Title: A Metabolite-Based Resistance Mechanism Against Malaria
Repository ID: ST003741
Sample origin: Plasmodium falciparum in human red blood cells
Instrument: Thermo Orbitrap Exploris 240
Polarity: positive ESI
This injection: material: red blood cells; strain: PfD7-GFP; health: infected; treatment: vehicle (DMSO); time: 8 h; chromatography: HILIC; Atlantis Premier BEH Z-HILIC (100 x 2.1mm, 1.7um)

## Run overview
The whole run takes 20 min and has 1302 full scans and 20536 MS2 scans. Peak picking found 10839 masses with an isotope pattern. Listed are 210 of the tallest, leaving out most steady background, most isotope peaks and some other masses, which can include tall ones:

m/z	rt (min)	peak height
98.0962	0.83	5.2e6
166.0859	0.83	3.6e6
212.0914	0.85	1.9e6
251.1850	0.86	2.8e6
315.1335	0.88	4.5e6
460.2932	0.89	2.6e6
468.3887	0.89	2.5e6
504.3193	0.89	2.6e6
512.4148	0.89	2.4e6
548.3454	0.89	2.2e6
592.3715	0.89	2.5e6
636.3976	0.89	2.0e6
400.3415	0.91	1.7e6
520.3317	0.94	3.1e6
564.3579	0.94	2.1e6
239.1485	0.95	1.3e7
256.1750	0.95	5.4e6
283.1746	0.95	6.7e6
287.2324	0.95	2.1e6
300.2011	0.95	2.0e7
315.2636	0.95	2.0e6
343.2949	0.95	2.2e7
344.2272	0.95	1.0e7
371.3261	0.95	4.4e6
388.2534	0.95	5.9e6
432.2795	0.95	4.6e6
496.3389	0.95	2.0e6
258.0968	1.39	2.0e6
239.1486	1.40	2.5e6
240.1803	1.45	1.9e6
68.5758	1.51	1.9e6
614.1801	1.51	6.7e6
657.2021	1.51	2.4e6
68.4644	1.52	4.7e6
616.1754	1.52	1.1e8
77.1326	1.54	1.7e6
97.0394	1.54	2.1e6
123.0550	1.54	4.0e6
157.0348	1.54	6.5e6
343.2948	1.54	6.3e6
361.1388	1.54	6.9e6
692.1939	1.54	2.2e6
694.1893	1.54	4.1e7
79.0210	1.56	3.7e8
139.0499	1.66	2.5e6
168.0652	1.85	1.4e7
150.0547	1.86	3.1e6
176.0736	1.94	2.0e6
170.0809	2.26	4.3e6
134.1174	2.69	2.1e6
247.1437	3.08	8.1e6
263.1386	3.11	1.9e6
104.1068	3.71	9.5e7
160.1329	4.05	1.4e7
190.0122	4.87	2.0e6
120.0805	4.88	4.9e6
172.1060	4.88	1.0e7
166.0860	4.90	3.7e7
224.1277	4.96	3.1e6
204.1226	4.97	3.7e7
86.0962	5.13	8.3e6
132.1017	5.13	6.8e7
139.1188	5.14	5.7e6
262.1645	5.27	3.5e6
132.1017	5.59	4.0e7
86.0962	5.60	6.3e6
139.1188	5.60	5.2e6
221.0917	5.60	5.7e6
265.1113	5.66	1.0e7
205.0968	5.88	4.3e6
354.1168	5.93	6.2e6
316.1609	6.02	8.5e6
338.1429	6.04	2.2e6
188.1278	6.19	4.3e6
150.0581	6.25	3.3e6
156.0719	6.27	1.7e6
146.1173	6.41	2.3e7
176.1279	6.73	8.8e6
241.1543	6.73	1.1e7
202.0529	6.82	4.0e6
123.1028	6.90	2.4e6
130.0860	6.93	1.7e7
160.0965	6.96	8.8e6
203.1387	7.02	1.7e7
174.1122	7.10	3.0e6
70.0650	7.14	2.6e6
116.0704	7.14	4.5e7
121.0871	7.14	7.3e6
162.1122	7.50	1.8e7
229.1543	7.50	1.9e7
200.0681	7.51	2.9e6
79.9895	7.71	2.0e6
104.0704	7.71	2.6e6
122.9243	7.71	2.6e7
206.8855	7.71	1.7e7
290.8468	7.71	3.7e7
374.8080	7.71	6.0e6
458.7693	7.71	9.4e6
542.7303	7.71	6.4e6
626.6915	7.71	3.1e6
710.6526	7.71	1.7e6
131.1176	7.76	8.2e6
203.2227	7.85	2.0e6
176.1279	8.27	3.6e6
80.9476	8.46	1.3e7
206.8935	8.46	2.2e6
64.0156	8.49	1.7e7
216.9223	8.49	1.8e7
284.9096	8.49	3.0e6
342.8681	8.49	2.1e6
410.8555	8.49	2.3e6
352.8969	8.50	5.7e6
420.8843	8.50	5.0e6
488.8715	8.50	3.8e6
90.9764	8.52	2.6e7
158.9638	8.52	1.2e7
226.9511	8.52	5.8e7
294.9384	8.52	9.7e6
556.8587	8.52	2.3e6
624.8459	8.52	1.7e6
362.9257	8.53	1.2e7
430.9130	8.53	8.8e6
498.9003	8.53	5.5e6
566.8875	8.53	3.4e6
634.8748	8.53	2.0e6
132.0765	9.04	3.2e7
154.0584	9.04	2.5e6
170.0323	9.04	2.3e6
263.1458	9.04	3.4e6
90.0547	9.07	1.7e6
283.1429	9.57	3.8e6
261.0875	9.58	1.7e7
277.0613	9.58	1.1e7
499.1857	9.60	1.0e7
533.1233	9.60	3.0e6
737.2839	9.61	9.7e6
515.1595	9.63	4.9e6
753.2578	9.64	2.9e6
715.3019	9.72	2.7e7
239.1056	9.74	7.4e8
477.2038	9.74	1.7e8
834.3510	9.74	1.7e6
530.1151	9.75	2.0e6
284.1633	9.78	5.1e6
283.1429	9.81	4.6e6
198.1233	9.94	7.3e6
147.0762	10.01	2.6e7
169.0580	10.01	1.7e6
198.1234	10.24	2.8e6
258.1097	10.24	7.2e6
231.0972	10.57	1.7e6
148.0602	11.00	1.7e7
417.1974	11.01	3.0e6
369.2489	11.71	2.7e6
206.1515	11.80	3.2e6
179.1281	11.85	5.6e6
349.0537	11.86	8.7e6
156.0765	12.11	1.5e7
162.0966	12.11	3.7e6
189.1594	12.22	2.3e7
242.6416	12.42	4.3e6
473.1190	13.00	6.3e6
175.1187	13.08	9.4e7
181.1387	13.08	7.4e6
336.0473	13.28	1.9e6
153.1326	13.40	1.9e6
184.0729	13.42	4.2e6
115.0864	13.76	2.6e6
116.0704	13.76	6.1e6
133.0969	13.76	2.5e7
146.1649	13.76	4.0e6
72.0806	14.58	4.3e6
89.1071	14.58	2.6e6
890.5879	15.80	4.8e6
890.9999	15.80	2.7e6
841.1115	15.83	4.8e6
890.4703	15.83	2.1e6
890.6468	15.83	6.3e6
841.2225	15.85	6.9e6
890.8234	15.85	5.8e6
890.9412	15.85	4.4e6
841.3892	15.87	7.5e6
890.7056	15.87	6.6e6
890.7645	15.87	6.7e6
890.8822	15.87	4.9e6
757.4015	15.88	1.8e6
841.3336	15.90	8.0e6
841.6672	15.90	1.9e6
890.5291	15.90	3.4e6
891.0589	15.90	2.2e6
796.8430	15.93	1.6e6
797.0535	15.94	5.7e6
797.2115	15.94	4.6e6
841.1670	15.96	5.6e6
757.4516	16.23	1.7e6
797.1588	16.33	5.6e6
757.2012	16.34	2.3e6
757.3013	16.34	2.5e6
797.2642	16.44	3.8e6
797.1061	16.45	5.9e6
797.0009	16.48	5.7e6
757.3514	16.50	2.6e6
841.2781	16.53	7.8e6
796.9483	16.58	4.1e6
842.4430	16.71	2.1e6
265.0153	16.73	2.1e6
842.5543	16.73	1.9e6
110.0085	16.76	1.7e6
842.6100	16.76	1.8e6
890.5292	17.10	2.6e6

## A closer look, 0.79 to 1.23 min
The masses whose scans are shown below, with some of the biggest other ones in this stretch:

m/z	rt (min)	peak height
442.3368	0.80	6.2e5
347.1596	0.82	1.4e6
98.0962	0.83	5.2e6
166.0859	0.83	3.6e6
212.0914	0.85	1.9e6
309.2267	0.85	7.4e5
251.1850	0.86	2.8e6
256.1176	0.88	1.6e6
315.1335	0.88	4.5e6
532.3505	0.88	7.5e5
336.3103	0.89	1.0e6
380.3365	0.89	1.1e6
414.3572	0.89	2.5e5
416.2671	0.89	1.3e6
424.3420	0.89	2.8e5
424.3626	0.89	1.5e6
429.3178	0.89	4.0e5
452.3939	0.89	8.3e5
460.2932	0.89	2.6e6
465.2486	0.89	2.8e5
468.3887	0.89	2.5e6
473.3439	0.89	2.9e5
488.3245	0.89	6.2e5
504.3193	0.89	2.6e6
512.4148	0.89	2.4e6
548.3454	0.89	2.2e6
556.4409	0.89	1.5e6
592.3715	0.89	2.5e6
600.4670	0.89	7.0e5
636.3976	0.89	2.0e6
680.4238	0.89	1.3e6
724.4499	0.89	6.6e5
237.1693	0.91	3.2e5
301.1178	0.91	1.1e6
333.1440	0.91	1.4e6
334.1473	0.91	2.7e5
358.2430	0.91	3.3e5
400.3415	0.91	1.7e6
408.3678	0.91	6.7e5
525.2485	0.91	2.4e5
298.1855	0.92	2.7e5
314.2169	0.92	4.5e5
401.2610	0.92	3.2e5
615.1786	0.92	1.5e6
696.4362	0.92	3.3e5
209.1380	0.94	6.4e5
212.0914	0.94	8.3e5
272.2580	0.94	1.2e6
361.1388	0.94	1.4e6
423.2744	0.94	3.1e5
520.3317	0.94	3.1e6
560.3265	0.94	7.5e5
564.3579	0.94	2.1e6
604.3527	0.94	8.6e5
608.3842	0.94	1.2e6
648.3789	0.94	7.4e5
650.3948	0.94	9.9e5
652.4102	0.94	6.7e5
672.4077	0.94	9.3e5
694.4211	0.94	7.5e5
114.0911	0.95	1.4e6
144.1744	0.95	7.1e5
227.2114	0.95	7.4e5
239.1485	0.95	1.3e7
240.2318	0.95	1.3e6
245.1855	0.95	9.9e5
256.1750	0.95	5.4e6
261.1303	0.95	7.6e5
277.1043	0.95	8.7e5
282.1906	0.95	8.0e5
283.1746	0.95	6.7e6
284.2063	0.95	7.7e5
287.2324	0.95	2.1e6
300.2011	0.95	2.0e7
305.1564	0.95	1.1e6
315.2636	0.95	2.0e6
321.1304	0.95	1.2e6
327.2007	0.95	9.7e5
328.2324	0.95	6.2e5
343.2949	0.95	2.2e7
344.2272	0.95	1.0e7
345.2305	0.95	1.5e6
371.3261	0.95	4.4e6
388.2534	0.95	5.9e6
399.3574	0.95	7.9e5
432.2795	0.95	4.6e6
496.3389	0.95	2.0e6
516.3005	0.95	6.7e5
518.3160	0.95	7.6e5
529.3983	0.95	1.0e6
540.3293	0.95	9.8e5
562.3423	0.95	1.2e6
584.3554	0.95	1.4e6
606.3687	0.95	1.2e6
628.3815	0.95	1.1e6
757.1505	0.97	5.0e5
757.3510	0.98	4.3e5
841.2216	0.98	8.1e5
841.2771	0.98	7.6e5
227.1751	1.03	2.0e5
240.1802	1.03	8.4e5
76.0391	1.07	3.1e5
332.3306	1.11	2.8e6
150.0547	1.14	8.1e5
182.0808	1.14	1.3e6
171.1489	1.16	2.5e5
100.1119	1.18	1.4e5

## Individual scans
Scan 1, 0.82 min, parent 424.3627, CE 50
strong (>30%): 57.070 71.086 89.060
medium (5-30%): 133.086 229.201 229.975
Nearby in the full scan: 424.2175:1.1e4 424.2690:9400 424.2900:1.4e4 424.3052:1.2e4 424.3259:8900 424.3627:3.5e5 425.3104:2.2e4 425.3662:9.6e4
Tentatively Laureth-5, CCCCCCCCCCCCOCCOCCOCCOCCOCCO or a related isomer (C22H46O6, [M+NH4]+). Likely class: Organooxygen compounds.
Peak assignments: 57.070: C4H9+; 71.086: C5H11+

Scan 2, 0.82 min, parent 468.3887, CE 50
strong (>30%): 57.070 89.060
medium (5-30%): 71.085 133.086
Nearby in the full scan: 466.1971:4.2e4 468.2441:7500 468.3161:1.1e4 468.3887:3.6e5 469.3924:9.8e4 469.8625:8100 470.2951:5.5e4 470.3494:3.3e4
Tentatively Hexaethylene glycol monododecyl ether, CCCCCCCCCCCCOCCOCCOCCOCCOCCOCCO or a related isomer (C24H50O7, [M+NH4]+). Likely class: Organooxygen compounds.
Peak assignments: 57.070: C4H9+; 71.085: C5H11+

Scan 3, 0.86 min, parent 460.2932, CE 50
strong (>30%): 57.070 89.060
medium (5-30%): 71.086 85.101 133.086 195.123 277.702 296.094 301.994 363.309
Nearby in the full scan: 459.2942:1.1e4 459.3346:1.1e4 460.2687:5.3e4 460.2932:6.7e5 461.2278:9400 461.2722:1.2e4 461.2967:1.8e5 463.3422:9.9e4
Tentatively CCCCCCCCCCCCOCCOCCOCCOCCOS(=O)(=O)O or a related isomer (C20H42O8S, [M+NH4]+). Likely class: Organic sulfuric acids and derivatives.
Peak assignments: 57.070: C4H9+; 71.086: C5H11+; 85.101: C6H13+; 89.060: C4H9O2+; 133.086: C6H13O3+; 195.123: C8H19O5+; 363.309: C20H43O5+ (loss of H3NO3S)

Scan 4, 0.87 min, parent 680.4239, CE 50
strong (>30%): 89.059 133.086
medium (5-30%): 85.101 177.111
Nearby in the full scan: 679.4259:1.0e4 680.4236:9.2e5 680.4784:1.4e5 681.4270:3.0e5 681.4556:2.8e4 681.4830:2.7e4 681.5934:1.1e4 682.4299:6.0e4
[M+NH4]+ of C30H62O13S; probably CCCCCCCCCCCCOCCOCCOCCOCCOCCOCCOCCOCCOCCOS(=O)(=O)O or a near isomer.
Peak assignments: 85.101: C6H13+; 89.059: C4H9O2+; 133.086: C6H13O3+; 177.111: C8H17O4+

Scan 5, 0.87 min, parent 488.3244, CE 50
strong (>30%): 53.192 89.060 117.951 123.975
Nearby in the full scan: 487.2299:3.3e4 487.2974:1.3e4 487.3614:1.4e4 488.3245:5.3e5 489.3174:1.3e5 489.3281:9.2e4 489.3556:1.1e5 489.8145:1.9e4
Ion formula C22H50NO8S+; adduct and structure open. A better scan would help confirm this. Much of the strong signal is not assigned to this ion.

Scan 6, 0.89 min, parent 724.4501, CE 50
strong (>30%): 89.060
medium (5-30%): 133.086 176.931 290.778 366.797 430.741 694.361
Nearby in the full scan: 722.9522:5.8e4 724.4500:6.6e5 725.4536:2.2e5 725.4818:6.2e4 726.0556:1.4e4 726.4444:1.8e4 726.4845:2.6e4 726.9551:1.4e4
Fragments with one fitting formula: 133.086 C6H13O3+, 89.060 C4H9O2+. Often a marker: 133.086 (polyethylene glycol unit), 89.060 (polyethylene glycol unit); isomers are possible. No confident formula. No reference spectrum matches.

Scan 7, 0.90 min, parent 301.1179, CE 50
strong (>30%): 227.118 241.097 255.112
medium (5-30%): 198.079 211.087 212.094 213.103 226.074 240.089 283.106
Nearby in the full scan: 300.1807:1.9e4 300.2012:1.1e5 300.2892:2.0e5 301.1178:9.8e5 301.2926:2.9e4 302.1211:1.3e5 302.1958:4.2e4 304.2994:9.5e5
Ion formula C16H17N2O4+; adduct and structure open.
Peak assignments: 198.079: C12H10N2O+•; 211.087: C13H11N2O+ (loss of C3H6O3); 212.094: C13H12N2O+•; 213.103: C13H13N2O+ (loss of C3H4O3); 226.074: C13H10N2O2+•; 227.118: C14H15N2O+ (loss of C2H2O3); 240.089: C14H12N2O2+•; 241.097: C14H13N2O2+ (loss of C2H4O2); 255.112: C15H15N2O2+ (loss of CH2O2)

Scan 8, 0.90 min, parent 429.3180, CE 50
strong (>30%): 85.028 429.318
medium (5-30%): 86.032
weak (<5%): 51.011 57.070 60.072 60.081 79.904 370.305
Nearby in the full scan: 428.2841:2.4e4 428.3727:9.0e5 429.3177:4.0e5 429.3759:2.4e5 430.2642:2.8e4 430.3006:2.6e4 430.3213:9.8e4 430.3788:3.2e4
Appears at about the same time as scan 1, and the two masses fit one molecule, C22H46O6, as [M+NH4]+ there and [M+Na]+ here. Tentatively Laureth-5, CCCCCCCCCCCCOCCOCCOCCOCCOCCO or a related isomer (C22H46O6, [M+Na]+). This ion alone may not settle the call.
Peak assignments: 57.070: C4H9+; 85.028: C4H5O2+; 429.318: C22H46NaO6+ precursor

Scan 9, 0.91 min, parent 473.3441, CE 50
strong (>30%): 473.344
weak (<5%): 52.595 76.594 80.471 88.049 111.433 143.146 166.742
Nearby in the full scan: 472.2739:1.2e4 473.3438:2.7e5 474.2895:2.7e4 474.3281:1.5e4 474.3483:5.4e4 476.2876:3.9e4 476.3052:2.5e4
Comes out with scan 2, and the two masses fit one molecule, C24H50O7, as [M+NH4]+ there and [M+Na]+ here. So this ion is probably C24H50NaO7+.

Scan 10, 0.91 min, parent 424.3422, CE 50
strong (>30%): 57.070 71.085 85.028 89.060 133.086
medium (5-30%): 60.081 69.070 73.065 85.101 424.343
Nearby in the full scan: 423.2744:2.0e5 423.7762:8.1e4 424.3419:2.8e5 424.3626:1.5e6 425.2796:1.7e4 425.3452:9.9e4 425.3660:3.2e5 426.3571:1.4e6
Ion formula C25H46NO4+; adduct and structure open. Likely class: Fatty Acyls.
Peak assignments: 57.070: C4H9+; 60.081: C3H10N+; 69.070: C5H9+; 71.085: C5H11+; 73.065: C4H9O+; 85.028: C4H5O2+; 85.101: C6H13+; 424.343: C25H46NO4+ precursor

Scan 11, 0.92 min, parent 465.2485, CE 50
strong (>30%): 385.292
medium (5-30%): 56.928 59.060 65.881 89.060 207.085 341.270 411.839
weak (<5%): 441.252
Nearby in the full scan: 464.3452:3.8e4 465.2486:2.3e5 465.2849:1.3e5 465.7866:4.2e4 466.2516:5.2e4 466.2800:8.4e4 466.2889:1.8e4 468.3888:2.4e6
Comes out with scan 3, and together they fit one molecule, C20H42O8S, as [M+NH4]+ there and [M+Na]+ here. Tentatively CCCCCCCCCCCCOCCOCCOCCOCCOS(=O)(=O)O or a related isomer (C20H42O8S, [M+Na]+). Likely class: Organic sulfuric acids and derivatives. This ion alone may not settle the call.
Peak assignments: 89.060: C4H9O2+; 385.292: C20H42NaO5+ (loss of SO3); 441.252: C20H41O8S+ (loss of HNa)

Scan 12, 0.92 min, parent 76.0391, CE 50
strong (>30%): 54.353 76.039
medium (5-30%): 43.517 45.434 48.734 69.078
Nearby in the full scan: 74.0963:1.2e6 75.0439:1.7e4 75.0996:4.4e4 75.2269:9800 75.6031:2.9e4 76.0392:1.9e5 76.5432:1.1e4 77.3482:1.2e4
Best ion formula, uncertain: C2H6NO2+. A better scan would help confirm this. Much of the strong signal is not assigned to this ion.

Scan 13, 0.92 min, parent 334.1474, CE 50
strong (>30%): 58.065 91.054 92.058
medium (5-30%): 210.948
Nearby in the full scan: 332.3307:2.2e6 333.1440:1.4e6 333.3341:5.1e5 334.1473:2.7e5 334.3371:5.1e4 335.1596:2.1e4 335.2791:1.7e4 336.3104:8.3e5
Best ion formula, uncertain: C17H21N2O5+. The selected precursor is its M+1 isotope peak.

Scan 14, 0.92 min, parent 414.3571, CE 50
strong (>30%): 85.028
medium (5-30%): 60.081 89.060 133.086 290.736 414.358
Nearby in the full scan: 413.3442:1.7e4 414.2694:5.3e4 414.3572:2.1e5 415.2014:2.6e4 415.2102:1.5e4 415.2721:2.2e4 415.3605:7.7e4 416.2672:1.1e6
Ion formula C24H48NO4+; adduct and structure open. Likely class: Fatty Acyls.
Peak assignments: 60.081: C3H10N+; 85.028: C4H5O2+; 414.358: C24H48NO4+ precursor

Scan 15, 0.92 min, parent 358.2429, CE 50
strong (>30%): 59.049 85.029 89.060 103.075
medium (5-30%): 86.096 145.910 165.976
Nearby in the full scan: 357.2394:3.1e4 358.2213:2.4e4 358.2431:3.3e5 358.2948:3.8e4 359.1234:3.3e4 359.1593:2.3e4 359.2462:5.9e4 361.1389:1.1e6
Best ion formula, uncertain: C15H36NO8+. Likely class: Organooxygen compounds.
Peak assignments: 59.049: C3H7O+; 85.029: C4H5O2+; 89.060: C4H9O2+; 103.075: C5H11O2+

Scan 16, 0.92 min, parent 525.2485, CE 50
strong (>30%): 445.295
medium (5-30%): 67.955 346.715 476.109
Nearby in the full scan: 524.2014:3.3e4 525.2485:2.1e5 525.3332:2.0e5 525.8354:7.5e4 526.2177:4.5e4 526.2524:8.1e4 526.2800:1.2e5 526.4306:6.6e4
Best ion formula, uncertain: C22H46KO9S+. This ion alone may not settle the call. The spectrum may be mixed.

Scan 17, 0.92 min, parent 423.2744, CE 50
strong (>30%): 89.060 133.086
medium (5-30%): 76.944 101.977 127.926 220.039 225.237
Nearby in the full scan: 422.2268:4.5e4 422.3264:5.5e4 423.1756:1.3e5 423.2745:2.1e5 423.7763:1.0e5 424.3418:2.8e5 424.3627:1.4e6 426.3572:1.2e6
Fragments with one fitting formula: 133.086 C6H13O3+, 89.060 C4H9O2+. Often a marker: 133.086 (polyethylene glycol unit), 89.060 (polyethylene glycol unit); isomers are possible. No confident formula. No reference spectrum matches.

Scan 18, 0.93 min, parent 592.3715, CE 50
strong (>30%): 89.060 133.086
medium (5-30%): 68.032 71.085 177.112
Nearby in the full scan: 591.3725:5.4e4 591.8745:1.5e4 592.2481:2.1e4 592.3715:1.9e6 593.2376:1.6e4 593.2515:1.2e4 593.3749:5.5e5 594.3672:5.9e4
[M+NH4]+ of C26H54O11S; probably CCCCCCCCCCCCOCCOCCOCCOCCOCCOCCOCCOS(=O)(=O)O or a near isomer.
Peak assignments: 71.085: C5H11+; 89.060: C4H9O2+; 133.086: C6H13O3+; 177.112: C8H17O4+

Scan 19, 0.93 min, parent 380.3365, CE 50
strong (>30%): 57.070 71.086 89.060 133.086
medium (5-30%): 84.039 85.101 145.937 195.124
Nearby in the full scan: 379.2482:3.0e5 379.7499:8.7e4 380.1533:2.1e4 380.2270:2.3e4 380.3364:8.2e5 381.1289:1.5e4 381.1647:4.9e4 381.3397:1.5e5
[M+NH4]+ of C20H42O5; probably 3,6,9,12-Tetraoxatetracosan-1-ol, CCCCCCCCCCCCOCCOCCOCCOCCO or a near isomer. Likely class: Organooxygen compounds.
Peak assignments: 57.070: C4H9+; 71.086: C5H11+; 85.101: C6H13+

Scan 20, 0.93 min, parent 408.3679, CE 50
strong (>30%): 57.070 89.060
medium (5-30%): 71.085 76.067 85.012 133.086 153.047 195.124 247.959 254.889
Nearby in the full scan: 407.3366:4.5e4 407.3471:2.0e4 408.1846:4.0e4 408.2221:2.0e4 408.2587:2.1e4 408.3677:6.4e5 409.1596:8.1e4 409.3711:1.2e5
Tentatively 2-[2-[2-(2-tetradecoxyethoxy)ethoxy]ethoxy]ethanol, CCCCCCCCCCCCCCOCCOCCOCCOCCO or a related isomer (C22H46O5, [M+NH4]+). Likely class: Organooxygen compounds.
Peak assignments: 57.070: C4H9+; 71.085: C5H11+

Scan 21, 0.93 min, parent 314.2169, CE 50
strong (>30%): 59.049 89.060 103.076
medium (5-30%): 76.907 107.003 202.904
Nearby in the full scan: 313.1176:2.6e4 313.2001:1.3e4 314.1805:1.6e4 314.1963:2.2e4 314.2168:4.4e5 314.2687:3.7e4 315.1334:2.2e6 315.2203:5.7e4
Tentatively hexaethylene glycol monomethyl ether, COCCOCCOCCOCCOCCOCCO (C13H28O7, [M+NH4]+). Likely class: Organooxygen compounds.
Peak assignments: 59.049: C3H7O+; 89.060: C4H9O2+; 103.076: C5H11O2+
Ranked candidates for C13H28O7 [M+NH4]+: hexaethylene glycol monomethyl ether, COCCOCCOCCOCCOCCOCCO (0.70); something else (0.30)

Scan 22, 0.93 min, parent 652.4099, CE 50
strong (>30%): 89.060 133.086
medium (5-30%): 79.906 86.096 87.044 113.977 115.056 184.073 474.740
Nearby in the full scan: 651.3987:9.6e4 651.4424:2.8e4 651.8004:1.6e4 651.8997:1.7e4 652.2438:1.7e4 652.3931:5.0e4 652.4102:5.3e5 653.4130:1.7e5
Likely HO-PEG14-OH, OCCOCCOCCOCCOCCOCCOCCOCCOCCOCCOCCOCCOCCOCCO (C28H58O15, [M+NH4]+). Likely class: Organooxygen compounds.
Peak assignments: 87.044: C4H7O2+; 89.060: C4H9O2+; 133.086: C6H13O3+
Ranked candidates for C28H58O15 [M+NH4]+: HO-PEG14-OH, OCCOCCOCCOCCOCCOCCOCCOCCOCCOCCOCCOCCOCCOCCO (0.83); something else (0.17)

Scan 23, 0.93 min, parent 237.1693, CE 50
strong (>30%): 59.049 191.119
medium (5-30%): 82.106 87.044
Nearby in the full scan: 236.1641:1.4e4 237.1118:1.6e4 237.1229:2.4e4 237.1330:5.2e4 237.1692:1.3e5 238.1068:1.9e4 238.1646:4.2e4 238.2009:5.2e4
Best ion formula, uncertain: C11H25O5+.
Peak assignments: 59.049: C3H7O+; 87.044: C4H7O2+

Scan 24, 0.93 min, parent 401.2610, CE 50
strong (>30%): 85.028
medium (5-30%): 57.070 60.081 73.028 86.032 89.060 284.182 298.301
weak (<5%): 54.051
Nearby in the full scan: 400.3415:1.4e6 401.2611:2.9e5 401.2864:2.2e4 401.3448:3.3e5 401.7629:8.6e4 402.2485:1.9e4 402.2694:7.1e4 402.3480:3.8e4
Fragments with one fitting formula: 89.060 C4H9O2+, 85.028 C4H5O2+, 73.028 C3H5O2+, 60.081 C3H10N+, 57.070 C4H9+. Often a marker: 89.060 (polyethylene glycol unit), 85.028 (the acylcarnitine marker); isomers are possible. No confident formula. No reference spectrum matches. The spectrum may be mixed.

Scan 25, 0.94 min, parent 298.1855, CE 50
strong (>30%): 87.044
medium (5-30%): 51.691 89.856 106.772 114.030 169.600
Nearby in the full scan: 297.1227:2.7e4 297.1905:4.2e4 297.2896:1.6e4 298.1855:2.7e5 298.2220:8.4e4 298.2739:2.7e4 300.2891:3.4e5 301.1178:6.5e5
Ion formula C12H28NO7+; adduct and structure open. A better scan would help confirm this.

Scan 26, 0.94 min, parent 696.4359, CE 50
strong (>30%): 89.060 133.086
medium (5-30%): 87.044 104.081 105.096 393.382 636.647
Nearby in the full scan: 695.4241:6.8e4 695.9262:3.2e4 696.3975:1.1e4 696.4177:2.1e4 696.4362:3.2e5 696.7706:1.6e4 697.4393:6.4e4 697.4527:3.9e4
Likely HO-PEG15-OH, OCCOCCOCCOCCOCCOCCOCCOCCOCCOCCOCCOCCOCCOCCOCCO (C30H62O16, [M+NH4]+). Likely class: Organooxygen compounds.
Peak assignments: 87.044: C4H7O2+; 89.060: C4H9O2+; 133.086: C6H13O3+
Ranked candidates for C30H62O16 [M+NH4]+: HO-PEG15-OH, OCCOCCOCCOCCOCCOCCOCCOCCOCCOCCOCCOCCOCCOCCOCCO (0.87); something else (0.13)

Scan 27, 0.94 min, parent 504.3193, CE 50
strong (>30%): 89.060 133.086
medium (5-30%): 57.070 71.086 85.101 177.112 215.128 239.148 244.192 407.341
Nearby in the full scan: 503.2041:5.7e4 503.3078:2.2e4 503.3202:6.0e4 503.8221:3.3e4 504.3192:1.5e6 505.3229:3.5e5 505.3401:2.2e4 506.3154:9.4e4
Tentatively C12-alkyl-5-ethoxy-sulfate, CCCCCCCCCCCCOCCOCCOCCOCCOCCOS(=O)(=O)O or a related isomer (C22H46O9S, [M+NH4]+).
Peak assignments: 57.070: C4H9+; 71.086: C5H11+; 85.101: C6H13+; 89.060: C4H9O2+; 133.086: C6H13O3+; 177.112: C8H17O4+; 215.128: C11H19O4+; 239.148: C10H23O6+

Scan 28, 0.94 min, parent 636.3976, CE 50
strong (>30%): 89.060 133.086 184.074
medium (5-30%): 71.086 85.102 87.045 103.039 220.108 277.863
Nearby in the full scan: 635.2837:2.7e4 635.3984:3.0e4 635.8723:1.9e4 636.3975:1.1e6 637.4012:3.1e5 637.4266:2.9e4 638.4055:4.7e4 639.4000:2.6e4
Fragments with one fitting formula: 133.086 C6H13O3+, 103.039 C4H7O3+, 89.060 C4H9O2+, 71.086 C5H11+. Often a marker: 133.086 (polyethylene glycol unit), 89.060 (polyethylene glycol unit); isomers are possible. No confident formula. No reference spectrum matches.

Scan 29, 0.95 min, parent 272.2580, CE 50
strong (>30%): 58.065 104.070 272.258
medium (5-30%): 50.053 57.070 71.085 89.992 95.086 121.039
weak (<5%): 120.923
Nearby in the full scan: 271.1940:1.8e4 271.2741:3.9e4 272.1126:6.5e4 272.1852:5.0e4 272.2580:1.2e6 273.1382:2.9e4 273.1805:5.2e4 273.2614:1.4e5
[M+H]+ of C16H33NO2; probably 2-(Dodecyldimethylammonio)acetate, CCCCCCCCCCCC[N+](C)(C)CC(=O)[O-] or a near isomer. Likely class: Carboxylic acids and derivatives.
Peak assignments: 57.070: C4H9+; 58.065: C3H8N+; 71.085: C5H11+; 95.086: C7H11+; 104.070: C4H10NO2+; 272.258: C16H34NO2+ precursor

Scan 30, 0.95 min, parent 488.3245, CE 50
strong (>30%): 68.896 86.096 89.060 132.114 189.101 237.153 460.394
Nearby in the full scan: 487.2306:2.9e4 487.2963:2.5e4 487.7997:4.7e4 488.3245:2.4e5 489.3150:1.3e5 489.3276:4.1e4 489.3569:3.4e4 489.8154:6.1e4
Ion formula C22H50NO8S+; adduct and structure open. Likely class: Organic sulfuric acids and derivatives. A better scan would help confirm this.
Peak assignments: 89.060: C4H9O2+

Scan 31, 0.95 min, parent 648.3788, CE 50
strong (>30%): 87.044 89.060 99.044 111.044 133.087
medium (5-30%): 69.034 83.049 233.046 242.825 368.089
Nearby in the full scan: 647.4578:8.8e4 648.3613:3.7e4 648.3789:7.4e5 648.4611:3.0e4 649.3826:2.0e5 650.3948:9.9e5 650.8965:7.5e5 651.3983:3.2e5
Ion C28H58NO15+, likely [M+NH4]+ of C28H54O15; structure open.
Peak assignments: 69.034: C4H5O+; 83.049: C5H7O+; 87.044: C4H7O2+; 89.060: C4H9O2+; 99.044: C5H7O2+; 111.044: C6H7O2+; 133.087: C6H13O3+

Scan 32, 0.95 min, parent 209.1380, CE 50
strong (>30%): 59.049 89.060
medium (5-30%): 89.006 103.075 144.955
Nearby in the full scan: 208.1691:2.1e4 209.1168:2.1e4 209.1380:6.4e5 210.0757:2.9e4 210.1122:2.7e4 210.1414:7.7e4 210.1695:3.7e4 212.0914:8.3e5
Likely COCCOCCOCCOCCO (C9H20O5, [M+H]+). Likely class: Organooxygen compounds.
Peak assignments: 59.049: C3H7O+; 89.060: C4H9O2+; 103.075: C5H11O2+
Ranked candidates for C9H20O5 [M+H]+: COCCOCCOCCOCCO (0.79); something else (0.21)

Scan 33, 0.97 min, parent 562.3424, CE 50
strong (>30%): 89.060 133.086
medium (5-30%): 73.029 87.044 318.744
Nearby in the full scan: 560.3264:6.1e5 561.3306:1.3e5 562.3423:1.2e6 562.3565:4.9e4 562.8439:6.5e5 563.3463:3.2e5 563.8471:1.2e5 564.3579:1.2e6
Likely multiply charged ion. This ion alone may not settle the call.

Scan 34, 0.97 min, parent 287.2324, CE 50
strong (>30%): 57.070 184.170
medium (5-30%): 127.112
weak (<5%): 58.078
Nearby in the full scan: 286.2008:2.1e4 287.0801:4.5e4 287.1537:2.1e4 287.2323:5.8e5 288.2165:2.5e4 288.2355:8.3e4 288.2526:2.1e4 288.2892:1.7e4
Tentatively carboxymethyl-dimethyl-[3-(octanoylamino)propyl]azanium, CCCCCCCC(=O)NCCC[N+](C)(C)CC(=O)[O-] or a related isomer (C15H30N2O3, [M+H]+). Likely class: Carboxylic acids and derivatives.
Peak assignments: 57.070: C4H9+; 127.112: C8H15O+; 184.170: C11H22NO+
Ranked candidates for C15H30N2O3 [M+H]+: carboxymethyl-dimethyl-[3-(octanoylamino)propyl]azanium, CCCCCCCC(=O)NCCC[N+](C)(C)CC(=O)[O-] (0.42); something else (0.58)

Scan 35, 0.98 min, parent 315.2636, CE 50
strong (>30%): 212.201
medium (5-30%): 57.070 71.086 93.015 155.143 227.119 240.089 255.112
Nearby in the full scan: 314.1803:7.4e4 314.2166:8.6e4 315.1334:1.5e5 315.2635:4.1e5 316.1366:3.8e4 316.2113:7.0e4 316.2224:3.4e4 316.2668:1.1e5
Tentatively 2-[3-(decanoylamino)propyl-dimethylazaniumyl]acetate, CCCCCCCCCC(=O)NCCC[N+](C)(C)CC(=O)[O-] (C17H34N2O3, [M+H]+). Likely class: Carboxylic acids and derivatives.
Peak assignments: 57.070: C4H9+; 71.086: C5H11+; 155.143: C10H19O+; 212.201: C13H26NO+
Ranked candidates for C17H34N2O3 [M+H]+: 2-[3-(decanoylamino)propyl-dimethylazaniumyl]acetate, CCCCCCCCCC(=O)NCCC[N+](C)(C)CC(=O)[O-] (0.63); something else (0.37)

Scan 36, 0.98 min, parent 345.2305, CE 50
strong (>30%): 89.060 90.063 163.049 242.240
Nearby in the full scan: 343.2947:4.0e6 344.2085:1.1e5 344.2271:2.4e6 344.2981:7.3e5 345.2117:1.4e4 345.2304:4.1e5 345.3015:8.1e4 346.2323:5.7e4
Ion formula C14H34NO8+; adduct and structure open. The selected precursor is its M+1 isotope peak.

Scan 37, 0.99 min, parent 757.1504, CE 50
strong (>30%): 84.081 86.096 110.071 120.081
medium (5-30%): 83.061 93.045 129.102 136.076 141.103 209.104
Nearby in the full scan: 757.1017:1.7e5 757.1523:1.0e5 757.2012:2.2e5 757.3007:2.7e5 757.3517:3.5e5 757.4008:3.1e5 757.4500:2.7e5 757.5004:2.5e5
Fragments with one fitting formula: 136.076 C8H10NO+, 129.102 C6H13N2O+, 120.081 C8H10N+, 110.071 C5H8N3+, 93.045 C5H5N2+, 86.096 C5H12N+, 84.081 C5H10N+, 83.061 C4H7N2+. Often a marker: 120.081 (phenylalanine immonium), 110.071 (histidine immonium), 86.096 (leucine or isoleucine immonium); isomers are possible. Ranked ion formulas (unconfirmed): C29H35N4O16P2+, score 0.41. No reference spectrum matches. The spectrum may be mixed.

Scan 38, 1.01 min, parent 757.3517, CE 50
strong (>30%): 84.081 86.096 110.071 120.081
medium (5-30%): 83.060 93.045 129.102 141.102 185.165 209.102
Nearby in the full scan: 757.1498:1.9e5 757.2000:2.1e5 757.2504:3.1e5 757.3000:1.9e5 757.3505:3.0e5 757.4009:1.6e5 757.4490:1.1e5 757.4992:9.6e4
Fragments with one fitting formula: 141.102 C7H13N2O+, 129.102 C6H13N2O+, 120.081 C8H10N+, 110.071 C5H8N3+, 93.045 C5H5N2+, 86.096 C5H12N+, 84.081 C5H10N+, 83.060 C4H7N2+. Often a marker: 120.081 (phenylalanine immonium), 110.071 (histidine immonium), 86.096 (leucine or isoleucine immonium); isomers are possible. No confident formula. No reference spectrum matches. The spectrum may be mixed.

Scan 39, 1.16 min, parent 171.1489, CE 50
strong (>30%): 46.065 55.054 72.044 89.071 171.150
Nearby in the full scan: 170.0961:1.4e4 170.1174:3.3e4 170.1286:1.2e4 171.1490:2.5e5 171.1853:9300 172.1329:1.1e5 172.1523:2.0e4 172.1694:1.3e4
Ion C9H19N2O+, likely [M+H]+ of C9H18N2O; structure open. Likely class: Organic carbonic acids and derivatives.
Peak assignments: 46.065: C2H8N+; 55.054: C4H7+; 72.044: C3H6NO+ (loss of C6H13N); 89.071: C3H9N2O+ (loss of C6H10); 171.150: C9H19N2O+ precursor
Ranked candidates for C9H18N2O [M+H]+: 3-Cyclohexyl-1,1-dimethylurea, CN(C)C(=O)NC1CCCCC1 (0.19); something else (0.81)

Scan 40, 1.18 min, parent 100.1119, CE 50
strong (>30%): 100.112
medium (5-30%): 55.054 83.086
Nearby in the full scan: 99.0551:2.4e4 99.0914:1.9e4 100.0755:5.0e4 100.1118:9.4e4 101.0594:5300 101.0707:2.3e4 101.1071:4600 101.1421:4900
Ion formula C6H14N+; adduct and structure open.
Peak assignments: 55.054: C4H7+ (loss of C2H7N); 83.086: C6H11+ (loss of NH3); 100.112: C6H14N+ precursor

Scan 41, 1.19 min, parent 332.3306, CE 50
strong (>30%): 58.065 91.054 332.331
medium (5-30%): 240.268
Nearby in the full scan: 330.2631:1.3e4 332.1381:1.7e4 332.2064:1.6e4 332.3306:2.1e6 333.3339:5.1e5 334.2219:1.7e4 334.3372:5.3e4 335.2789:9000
[M]+ of C23H42N: Benzyl-dimethyl-tetradecylammonium, CCCCCCCCCCCCCC[N+](C)(C)Cc1ccccc1, or an isomer much like it. Likely class: Benzene and substituted derivatives.
Peak assignments: 58.065: C3H8N+; 91.054: C7H7+; 240.268: C16H34N+ (loss of C7H8); 332.331: C23H42N+ precursor

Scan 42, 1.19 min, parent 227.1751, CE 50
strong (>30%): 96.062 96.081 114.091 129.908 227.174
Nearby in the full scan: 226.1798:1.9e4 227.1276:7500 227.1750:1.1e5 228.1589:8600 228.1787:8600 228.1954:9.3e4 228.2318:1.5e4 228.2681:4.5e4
Ion formula C12H23N2O2+; adduct and structure open.
Peak assignments: 96.081: C6H10N+; 114.091: C6H12NO+; 227.174: C12H23N2O2+ precursor

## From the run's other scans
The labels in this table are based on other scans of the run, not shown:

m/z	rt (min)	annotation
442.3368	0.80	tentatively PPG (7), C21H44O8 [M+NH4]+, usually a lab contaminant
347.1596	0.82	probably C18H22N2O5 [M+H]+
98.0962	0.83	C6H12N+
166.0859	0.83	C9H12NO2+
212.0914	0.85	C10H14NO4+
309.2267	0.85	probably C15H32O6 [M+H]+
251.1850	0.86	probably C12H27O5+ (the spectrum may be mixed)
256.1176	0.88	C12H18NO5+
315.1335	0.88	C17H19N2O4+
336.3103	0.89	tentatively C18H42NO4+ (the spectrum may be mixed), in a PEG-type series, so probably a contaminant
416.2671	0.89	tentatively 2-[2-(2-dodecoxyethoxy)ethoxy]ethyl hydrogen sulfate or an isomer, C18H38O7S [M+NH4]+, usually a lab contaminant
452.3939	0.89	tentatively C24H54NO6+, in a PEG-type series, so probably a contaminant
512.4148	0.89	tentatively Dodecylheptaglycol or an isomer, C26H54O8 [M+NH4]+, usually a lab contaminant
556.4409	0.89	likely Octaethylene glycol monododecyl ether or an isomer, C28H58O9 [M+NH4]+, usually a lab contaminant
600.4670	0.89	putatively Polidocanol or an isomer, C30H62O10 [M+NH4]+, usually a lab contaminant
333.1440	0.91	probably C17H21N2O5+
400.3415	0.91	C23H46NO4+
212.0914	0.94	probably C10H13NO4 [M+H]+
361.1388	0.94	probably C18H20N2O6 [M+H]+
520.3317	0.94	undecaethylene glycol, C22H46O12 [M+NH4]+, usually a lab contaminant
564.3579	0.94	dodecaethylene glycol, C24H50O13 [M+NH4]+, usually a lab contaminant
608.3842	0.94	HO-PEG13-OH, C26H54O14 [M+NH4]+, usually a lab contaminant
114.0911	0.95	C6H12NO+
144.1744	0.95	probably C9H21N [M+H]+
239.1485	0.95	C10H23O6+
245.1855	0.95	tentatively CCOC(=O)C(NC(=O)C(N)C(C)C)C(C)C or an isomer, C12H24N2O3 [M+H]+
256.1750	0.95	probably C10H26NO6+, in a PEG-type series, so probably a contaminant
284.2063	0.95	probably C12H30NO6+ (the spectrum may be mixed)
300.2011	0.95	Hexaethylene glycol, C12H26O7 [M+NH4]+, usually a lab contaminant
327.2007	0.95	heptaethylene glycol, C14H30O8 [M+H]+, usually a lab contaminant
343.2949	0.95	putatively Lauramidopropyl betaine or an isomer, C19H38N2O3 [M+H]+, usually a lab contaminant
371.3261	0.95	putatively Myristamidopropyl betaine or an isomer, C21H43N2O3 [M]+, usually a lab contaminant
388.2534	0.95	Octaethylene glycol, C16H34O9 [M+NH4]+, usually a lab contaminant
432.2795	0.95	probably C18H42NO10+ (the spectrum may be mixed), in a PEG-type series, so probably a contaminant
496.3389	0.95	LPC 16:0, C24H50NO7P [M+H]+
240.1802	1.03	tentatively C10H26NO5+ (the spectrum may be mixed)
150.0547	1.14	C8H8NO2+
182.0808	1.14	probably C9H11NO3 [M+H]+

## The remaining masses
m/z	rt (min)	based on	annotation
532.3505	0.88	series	probably an ethoxylated polymer, one of a series 44.026 Da apart in neutral mass
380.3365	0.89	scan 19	likely 3,6,9,12-Tetraoxatetracosan-1-ol or an isomer, C20H42O5 [M+NH4]+, usually a lab contaminant
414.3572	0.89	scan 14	C24H48NO4+
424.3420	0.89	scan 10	C25H46NO4+
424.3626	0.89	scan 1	tentatively Laureth-5 or an isomer, C22H46O6 [M+NH4]+, usually a lab contaminant
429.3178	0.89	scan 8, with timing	probably [M+Na]+ of the molecule that gives 424.3626 (tentatively Laureth-5 or an isomer), usually a lab contaminant
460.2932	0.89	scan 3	tentatively CCCCCCCCCCCCOCCOCCOCCOCCOS(=O)(=O)O or an isomer, C20H42O8S [M+NH4]+, usually a lab contaminant
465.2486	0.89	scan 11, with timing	probably [M+Na]+ of the molecule that gives 460.2932 (tentatively CCCCCCCCCCCCOCCOCCOCCOCCOS(=O)(=O)O or an isomer), usually a lab contaminant
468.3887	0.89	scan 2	tentatively Hexaethylene glycol monododecyl ether or an isomer, C24H50O7 [M+NH4]+, usually a lab contaminant
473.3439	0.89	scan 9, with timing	probably [M+Na]+ of the molecule that gives 468.3887 (tentatively Hexaethylene glycol monododecyl ether or an isomer), usually a lab contaminant
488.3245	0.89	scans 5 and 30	probably C22H50NO8S+ (the spectrum may be mixed), in a PEG-type series, so probably a contaminant
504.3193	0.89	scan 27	tentatively C12-alkyl-5-ethoxy-sulfate or an isomer, C22H46O9S [M+NH4]+, usually a lab contaminant
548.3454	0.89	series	probably an ethoxylated polymer, one of a series 44.026 Da apart in neutral mass
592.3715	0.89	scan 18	likely CCCCCCCCCCCCOCCOCCOCCOCCOCCOCCOCCOS(=O)(=O)O or an isomer, C26H54O11S [M+NH4]+, usually a lab contaminant
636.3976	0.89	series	probably an ethoxylated polymer, one of a series 44.026 Da apart in neutral mass
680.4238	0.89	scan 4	likely CCCCCCCCCCCCOCCOCCOCCOCCOCCOCCOCCOCCOCCOS(=O)(=O)O or an isomer, C30H62O13S [M+NH4]+, usually a lab contaminant
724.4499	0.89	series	probably an ethoxylated polymer, one of a series 44.026 Da apart in neutral mass
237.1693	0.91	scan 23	tentatively C11H25O5+
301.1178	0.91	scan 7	C16H17N2O4+
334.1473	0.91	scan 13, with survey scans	probably an isotope peak of 333.1440
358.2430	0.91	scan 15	tentatively C15H36NO8+
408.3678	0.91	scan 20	tentatively 2-[2-[2-(2-tetradecoxyethoxy)ethoxy]ethoxy]ethanol or an isomer, C22H46O5 [M+NH4]+, usually a lab contaminant
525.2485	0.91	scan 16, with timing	probably [M+K]+ of the molecule that gives 504.3193 (tentatively C12-alkyl-5-ethoxy-sulfate or an isomer), usually a lab contaminant
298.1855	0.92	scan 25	probably C12H28NO7+
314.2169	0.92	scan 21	tentatively hexaethylene glycol monomethyl ether, C13H28O7 [M+NH4]+, usually a lab contaminant
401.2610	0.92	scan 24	unknown
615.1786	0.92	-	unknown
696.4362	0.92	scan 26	likely HO-PEG15-OH, C30H62O16 [M+NH4]+, usually a lab contaminant
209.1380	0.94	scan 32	likely COCCOCCOCCOCCO, C9H20O5 [M+H]+, usually a lab contaminant
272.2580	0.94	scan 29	likely 2-(Dodecyldimethylammonio)acetate or an isomer, C16H33NO2 [M+H]+, usually a lab contaminant
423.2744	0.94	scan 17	unknown
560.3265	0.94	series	probably an ethoxylated polymer, one of a series 44.026 Da apart in neutral mass
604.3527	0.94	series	probably an ethoxylated polymer, one of a series 44.026 Da apart in neutral mass
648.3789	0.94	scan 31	probably C28H54O15 [M+NH4]+, in a PEG-type series, so probably a contaminant
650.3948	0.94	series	probably an ethoxylated polymer, one of a series 44.026 Da apart in neutral mass
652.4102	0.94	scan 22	likely HO-PEG14-OH, C28H58O15 [M+NH4]+, usually a lab contaminant
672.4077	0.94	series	probably an ethoxylated polymer, one of a series 44.026 Da apart in neutral mass
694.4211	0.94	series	probably an ethoxylated polymer, one of a series 44.026 Da apart in neutral mass
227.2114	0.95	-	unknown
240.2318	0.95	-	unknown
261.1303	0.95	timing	probably [M+Na]+ of the molecule that gives 239.1485 (C10H22O6)
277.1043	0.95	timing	probably [M+K]+ of the molecule that gives 239.1485 (C10H22O6)
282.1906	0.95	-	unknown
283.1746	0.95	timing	probably [M+H]+ of the molecule that gives 300.2011 (Hexaethylene glycol), usually a lab contaminant
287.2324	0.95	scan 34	tentatively carboxymethyl-dimethyl-[3-(octanoylamino)propyl]azanium or an isomer, C15H30N2O3 [M+H]+, usually a lab contaminant
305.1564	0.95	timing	probably [M+Na]+ of the molecule that gives 300.2011 (Hexaethylene glycol), usually a lab contaminant
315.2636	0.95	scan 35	tentatively 2-[3-(decanoylamino)propyl-dimethylazaniumyl]acetate, C17H34N2O3 [M+H]+, usually a lab contaminant
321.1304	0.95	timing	probably [M+K]+ of the molecule that gives 300.2011 (Hexaethylene glycol), usually a lab contaminant
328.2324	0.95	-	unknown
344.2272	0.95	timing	probably [M+NH4]+ of the molecule that gives 327.2007 (heptaethylene glycol), usually a lab contaminant
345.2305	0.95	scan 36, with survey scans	probably an isotope peak of 344.2272
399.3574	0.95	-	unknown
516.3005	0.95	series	probably an ethoxylated polymer, one of a series 44.026 Da apart in neutral mass
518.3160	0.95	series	probably an ethoxylated polymer, one of a series 44.026 Da apart in neutral mass
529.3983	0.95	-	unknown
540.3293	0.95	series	probably an ethoxylated polymer, one of a series 44.026 Da apart in neutral mass
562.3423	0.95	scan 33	probably a multiply charged ion, in a PEG-type series, so probably a contaminant
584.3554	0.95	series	probably an ethoxylated polymer, one of a series 44.026 Da apart in neutral mass
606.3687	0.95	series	probably an ethoxylated polymer, one of a series 44.026 Da apart in neutral mass
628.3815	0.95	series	probably an ethoxylated polymer, one of a series 44.026 Da apart in neutral mass
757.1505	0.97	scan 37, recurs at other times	unknown (perhaps background, or a peak's tail)
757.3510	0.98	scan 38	unknown
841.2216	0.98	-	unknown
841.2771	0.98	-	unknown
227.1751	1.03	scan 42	C12H23N2O2+
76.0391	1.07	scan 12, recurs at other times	tentatively C2H6NO2+ (the spectrum may be mixed) (perhaps background, or a peak's tail)
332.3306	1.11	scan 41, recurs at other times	Benzyl-dimethyl-tetradecylammonium or an isomer, C23H42N [M]+, usually a lab contaminant (perhaps background, or a peak's tail)
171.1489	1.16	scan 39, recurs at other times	probably C9H18N2O [M+H]+ (perhaps background, or a peak's tail)
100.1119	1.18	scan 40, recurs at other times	C6H14N+ (perhaps background, or a peak's tail)

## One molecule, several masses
- At 0.89 min, 2 masses probably come from one molecule, tentatively C12-alkyl-5-ethoxy-sulfate or an isomer (C22H46O9S), usually a lab contaminant: 504.3193 [M+NH4]+ and 525.2485 [M+K]+.
- At 0.89 min, 2 masses probably come from one molecule, tentatively CCCCCCCCCCCCOCCOCCOCCOCCOS(=O)(=O)O or an isomer (C20H42O8S), usually a lab contaminant: 460.2932 [M+NH4]+ and 465.2486 [M+Na]+.
- At 0.89 min, 2 masses probably come from one molecule, tentatively Hexaethylene glycol monododecyl ether or an isomer (C24H50O7), usually a lab contaminant: 468.3887 [M+NH4]+ and 473.3439 [M+Na]+.
- At 0.89 min, 2 masses probably come from one molecule, tentatively Laureth-5 or an isomer (C22H46O6), usually a lab contaminant: 424.3626 [M+NH4]+ and 429.3178 [M+Na]+.
- At 0.95 min, 4 masses probably come from one molecule, Hexaethylene glycol (C12H26O7), usually a lab contaminant: 300.2011 [M+NH4]+, 283.1746 [M+H]+, 305.1564 [M+Na]+ and 321.1304 [M+K]+.
- At 0.95 min, 2 masses probably come from one molecule, heptaethylene glycol (C14H30O8), usually a lab contaminant: 327.2007 [M+H]+ and 344.2272 [M+NH4]+.
- At 0.95 min, 3 masses probably come from one molecule, C10H22O6: 239.1485 [M+H]+, 261.1303 [M+Na]+ and 277.1043 [M+K]+.